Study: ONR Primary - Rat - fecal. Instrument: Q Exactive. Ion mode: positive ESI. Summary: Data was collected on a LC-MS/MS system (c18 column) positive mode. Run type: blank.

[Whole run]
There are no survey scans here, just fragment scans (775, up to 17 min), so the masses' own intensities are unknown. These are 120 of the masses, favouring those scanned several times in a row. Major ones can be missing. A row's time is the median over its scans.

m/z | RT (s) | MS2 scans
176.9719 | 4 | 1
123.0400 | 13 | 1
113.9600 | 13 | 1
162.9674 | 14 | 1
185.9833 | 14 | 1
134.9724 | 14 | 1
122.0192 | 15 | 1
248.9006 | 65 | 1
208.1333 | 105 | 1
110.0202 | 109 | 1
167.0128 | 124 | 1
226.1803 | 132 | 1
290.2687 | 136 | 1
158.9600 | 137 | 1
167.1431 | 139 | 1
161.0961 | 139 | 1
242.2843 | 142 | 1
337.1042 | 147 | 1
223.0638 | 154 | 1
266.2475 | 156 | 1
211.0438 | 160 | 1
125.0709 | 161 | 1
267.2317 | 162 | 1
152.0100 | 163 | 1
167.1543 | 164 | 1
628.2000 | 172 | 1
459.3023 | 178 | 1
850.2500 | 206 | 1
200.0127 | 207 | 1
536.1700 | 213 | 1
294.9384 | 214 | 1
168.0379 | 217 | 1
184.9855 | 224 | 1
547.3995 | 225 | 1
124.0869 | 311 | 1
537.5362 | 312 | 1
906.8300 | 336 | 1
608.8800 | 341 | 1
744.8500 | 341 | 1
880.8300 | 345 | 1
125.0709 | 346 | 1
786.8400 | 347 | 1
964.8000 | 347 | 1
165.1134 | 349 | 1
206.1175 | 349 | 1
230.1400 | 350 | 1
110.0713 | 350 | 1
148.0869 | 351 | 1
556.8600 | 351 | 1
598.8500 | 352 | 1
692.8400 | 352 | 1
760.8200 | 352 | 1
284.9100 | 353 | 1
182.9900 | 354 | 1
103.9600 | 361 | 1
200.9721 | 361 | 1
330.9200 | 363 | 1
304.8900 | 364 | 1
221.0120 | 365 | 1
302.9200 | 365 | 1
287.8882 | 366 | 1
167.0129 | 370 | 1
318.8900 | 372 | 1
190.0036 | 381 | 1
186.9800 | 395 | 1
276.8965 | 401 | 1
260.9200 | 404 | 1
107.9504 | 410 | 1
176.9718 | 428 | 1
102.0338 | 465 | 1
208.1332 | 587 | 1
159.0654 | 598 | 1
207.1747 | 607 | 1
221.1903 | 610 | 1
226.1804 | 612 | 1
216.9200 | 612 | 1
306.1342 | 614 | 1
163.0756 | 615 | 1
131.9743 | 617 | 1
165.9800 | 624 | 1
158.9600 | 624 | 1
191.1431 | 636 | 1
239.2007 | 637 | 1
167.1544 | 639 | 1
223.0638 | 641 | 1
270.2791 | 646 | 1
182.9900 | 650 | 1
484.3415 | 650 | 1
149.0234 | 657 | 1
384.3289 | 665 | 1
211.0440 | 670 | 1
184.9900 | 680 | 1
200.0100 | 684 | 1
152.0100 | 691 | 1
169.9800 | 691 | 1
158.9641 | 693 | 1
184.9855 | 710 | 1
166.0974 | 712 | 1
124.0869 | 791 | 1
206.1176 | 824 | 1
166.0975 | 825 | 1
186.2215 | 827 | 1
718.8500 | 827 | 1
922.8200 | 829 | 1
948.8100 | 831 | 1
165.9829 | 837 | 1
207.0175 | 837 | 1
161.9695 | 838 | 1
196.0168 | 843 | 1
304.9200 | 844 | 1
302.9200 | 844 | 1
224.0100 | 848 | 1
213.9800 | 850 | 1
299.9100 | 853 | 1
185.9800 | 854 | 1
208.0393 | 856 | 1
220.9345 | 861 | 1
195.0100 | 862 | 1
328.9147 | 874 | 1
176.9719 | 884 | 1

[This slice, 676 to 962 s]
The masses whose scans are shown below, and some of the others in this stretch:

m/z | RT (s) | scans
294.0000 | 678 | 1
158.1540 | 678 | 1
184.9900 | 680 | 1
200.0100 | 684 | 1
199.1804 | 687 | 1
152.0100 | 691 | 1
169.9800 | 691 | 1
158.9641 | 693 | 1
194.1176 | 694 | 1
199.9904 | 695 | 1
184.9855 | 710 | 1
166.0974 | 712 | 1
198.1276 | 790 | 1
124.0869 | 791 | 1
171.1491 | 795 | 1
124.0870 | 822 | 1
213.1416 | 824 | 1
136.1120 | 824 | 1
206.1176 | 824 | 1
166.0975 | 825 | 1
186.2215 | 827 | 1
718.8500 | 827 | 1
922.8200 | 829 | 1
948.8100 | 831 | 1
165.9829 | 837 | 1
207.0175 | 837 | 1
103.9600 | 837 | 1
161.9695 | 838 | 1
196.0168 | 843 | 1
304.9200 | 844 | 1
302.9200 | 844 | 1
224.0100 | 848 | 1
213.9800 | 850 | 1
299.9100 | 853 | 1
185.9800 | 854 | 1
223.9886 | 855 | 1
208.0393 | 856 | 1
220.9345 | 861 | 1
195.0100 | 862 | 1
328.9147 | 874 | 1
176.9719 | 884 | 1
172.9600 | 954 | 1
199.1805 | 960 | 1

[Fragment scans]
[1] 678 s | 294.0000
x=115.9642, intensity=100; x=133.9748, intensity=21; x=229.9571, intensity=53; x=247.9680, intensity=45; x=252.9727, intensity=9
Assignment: Likely inorganic or metal-containing ion. (p = 0.80)

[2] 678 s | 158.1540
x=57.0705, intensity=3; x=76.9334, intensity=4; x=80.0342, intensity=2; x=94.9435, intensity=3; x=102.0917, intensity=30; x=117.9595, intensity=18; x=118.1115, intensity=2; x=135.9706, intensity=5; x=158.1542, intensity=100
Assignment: Likely formula C9H19NO ([M+H]+, ion C9H20NO+). (p = 0.90).
Annotated peaks: 57.0705 = C4H9+ (C5H11NO lost); 102.0917 = C5H12NO+ (C4H8 lost); 158.1542 = precursor

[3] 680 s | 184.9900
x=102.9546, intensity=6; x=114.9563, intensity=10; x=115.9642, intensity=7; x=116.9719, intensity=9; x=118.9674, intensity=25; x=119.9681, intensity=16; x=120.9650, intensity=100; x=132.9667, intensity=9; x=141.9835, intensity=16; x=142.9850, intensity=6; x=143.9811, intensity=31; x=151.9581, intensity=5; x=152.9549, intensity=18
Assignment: Likely inorganic or metal-containing ion. (p = 0.80)

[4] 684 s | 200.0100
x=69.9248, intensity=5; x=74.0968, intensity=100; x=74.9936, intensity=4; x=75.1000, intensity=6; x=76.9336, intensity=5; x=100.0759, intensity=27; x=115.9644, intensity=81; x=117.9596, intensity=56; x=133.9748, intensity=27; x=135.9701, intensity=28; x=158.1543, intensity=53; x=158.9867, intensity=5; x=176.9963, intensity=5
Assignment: Likely inorganic or metal-containing ion. (p = 0.80)

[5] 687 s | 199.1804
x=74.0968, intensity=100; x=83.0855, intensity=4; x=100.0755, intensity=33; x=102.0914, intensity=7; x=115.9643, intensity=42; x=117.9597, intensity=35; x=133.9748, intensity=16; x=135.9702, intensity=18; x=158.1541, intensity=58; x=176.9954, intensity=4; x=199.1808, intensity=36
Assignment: Tentative composition C11H23N2O+. (p = 0.77).
Annotated peaks: 74.0968 = C4H12N+ (C7H11NO lost); 83.0855 = C6H11+ (C5H12N2O lost); 100.0755 = C5H10NO+ (C6H13N lost); 102.0914 = C5H12NO+ (C6H11N lost); 158.1541 = C9H20NO+ (C2H3N lost); 199.1808 = precursor

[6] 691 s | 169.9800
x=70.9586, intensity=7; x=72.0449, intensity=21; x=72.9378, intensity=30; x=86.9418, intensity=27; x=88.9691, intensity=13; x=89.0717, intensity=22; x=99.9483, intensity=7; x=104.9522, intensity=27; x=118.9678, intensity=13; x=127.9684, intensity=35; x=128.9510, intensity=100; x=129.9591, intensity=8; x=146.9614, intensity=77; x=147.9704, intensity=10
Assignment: Likely inorganic or metal-containing ion. (p = 0.80)

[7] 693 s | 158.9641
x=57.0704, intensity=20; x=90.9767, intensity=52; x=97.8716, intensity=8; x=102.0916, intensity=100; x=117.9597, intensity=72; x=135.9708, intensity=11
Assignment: Likely salt cluster ion. This scan alone may not settle the call. (p = 0.78)

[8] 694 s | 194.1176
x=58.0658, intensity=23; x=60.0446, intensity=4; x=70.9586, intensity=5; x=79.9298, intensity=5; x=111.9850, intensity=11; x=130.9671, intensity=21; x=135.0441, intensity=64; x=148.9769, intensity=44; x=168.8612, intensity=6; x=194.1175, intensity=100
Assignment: Likely formula C11H16NO2 ([M]+, ion C11H16NO2+). (p = 0.73).
Annotated peaks: 58.0658 = C3H8N+ (C8H8O2 lost); 60.0446 = C2H6NO+ (C9H10O lost); 135.0441 = C8H7O2+ (C3H9N lost); 194.1175 = precursor
Structure candidates for C11H16NO2 [M]+, most likely first: (3-carboxyphenyl)methyl-trimethylazanium, C[N+](C)(C)Cc1cccc(C(=O)O)c1 24%; (4-carboxyphenyl)methyl-trimethylazanium, C[N+](C)(C)Cc1ccc(C(=O)O)cc1 18%; other 58%

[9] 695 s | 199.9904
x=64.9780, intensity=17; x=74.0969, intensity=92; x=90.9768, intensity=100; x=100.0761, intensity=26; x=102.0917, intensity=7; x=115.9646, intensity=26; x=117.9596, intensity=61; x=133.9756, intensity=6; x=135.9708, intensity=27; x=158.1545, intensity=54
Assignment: Likely inorganic or metal-containing ion. (p = 0.80)

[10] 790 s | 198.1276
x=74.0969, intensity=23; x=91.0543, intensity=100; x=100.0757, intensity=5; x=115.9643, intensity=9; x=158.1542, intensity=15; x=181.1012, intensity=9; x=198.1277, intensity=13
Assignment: The ion is C14H16N+. (p = 1.00). Likely class: Benzene and substituted derivatives.
Annotated peaks: 91.0543 = C7H7+ (C7H9N lost); 181.1012 = C14H13+ (NH3 lost); 198.1277 = precursor

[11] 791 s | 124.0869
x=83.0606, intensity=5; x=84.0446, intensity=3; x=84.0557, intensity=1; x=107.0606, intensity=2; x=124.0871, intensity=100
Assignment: The ion is C6H10N3+. (p = 1.00). Likely class: Diazines.
Annotated peaks: 83.0606 = C4H7N2+ (C2H3N lost); 84.0557 = C3H6N3+ (C3H4 lost); 107.0606 = C6H7N2+ (NH3 lost); 124.0871 = precursor

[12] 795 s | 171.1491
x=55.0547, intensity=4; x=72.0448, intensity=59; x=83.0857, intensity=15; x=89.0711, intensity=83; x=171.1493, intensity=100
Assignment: Likely formula C9H18N2O ([M+H]+, ion C9H19N2O+). (p = 0.90).
Annotated peaks: 55.0547 = C4H7+ (C5H12N2O lost); 72.0448 = C3H6NO+ (C6H13N lost); 83.0857 = C6H11+ (C3H8N2O lost); 89.0711 = C3H9N2O+ (C6H10 lost); 171.1493 = precursor
Structure candidates for C9H18N2O [M+H]+, most likely first: 3-Cyclohexyl-1,1-dimethylurea, CN(C)C(=O)NC1CCCCC1 14%; other 86%

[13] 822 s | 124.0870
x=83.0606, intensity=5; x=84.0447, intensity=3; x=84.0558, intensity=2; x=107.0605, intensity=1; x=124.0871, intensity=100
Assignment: The ion is C6H10N3+. (p = 1.00).
Annotated peaks: 83.0606 = C4H7N2+ (C2H3N lost); 84.0558 = C3H6N3+ (C3H4 lost); 107.0605 = C6H7N2+ (NH3 lost); 124.0871 = precursor

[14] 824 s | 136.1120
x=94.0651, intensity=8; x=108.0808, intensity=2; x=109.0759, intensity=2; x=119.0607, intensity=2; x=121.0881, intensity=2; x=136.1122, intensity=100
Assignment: The ion is C9H14N+. (p = 1.00).
Annotated peaks: 94.0651 = C6H8N+ (C3H6 lost); 108.0808 = C7H10N+ (C2H4 lost); 121.0881 = C8H11N+•; 136.1122 = precursor

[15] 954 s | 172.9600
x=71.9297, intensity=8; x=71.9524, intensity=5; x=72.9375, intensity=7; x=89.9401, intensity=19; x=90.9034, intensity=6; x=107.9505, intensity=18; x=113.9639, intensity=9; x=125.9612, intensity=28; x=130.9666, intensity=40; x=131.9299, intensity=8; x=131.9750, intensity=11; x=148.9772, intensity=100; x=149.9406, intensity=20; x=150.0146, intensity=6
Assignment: Likely inorganic or metal-containing ion. (p = 0.80)

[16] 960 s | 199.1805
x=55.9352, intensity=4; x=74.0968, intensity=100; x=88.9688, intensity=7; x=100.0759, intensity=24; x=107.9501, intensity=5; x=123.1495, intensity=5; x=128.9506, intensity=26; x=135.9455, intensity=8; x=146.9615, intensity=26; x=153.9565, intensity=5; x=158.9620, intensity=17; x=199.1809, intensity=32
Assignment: Tentative composition C11H23N2O+. This spectrum alone may not be enough to confirm it. (p = 0.84).
Annotated peaks: 74.0968 = C4H12N+ (C7H11NO lost); 100.0759 = C5H10NO+ (C6H13N lost); 199.1809 = precursor
Structure candidates for C11H22N2O [M+H]+, most likely first: 3-cyclohexyl-1,1-diethylurea, CCN(CC)C(=O)NC1CCCCC1 13%; other 87%

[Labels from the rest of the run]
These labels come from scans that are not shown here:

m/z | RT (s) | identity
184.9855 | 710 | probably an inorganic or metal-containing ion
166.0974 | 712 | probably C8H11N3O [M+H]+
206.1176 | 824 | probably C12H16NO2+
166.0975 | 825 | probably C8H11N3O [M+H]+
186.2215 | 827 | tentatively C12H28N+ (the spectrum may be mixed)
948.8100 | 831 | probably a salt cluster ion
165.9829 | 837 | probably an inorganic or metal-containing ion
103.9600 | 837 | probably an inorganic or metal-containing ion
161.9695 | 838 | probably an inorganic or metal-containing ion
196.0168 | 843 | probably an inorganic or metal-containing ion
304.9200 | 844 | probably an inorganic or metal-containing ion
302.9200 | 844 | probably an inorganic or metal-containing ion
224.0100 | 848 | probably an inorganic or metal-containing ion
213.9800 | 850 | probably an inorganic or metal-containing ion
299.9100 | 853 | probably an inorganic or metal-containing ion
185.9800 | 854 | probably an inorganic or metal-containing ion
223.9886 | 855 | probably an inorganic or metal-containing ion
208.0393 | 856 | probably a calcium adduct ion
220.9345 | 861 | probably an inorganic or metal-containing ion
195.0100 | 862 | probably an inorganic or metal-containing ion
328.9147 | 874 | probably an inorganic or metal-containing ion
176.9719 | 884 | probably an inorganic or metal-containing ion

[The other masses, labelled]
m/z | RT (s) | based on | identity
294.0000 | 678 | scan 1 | probably an inorganic or metal-containing ion
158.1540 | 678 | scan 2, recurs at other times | probably C9H19NO [M+H]+ (perhaps background, or a peak's tail)
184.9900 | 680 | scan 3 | probably an inorganic or metal-containing ion
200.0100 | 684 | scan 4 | probably an inorganic or metal-containing ion
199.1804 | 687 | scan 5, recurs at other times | tentatively C11H23N2O+ (perhaps background, or a peak's tail)
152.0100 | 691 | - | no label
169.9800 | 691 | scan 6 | probably an inorganic or metal-containing ion
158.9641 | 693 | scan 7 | probably a salt cluster ion
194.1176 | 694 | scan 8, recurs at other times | probably C11H16NO2 [M]+ (perhaps background, or a peak's tail)
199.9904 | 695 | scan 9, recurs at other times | probably an inorganic or metal-containing ion (perhaps background, or a peak's tail)
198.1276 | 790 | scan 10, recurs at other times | C14H16N+ (perhaps background, or a peak's tail)
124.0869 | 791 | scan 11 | C6H10N3+
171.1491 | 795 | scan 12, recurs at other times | probably C9H18N2O [M+H]+ (perhaps background, or a peak's tail)
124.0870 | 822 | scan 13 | C6H10N3+
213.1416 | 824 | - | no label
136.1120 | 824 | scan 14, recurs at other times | C9H14N+ (perhaps background, or a peak's tail)
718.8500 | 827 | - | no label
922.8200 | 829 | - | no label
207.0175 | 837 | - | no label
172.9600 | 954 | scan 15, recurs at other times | probably an inorganic or metal-containing ion (perhaps background, or a peak's tail)
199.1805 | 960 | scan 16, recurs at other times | tentatively C11H23N2O+ (perhaps background, or a peak's tail)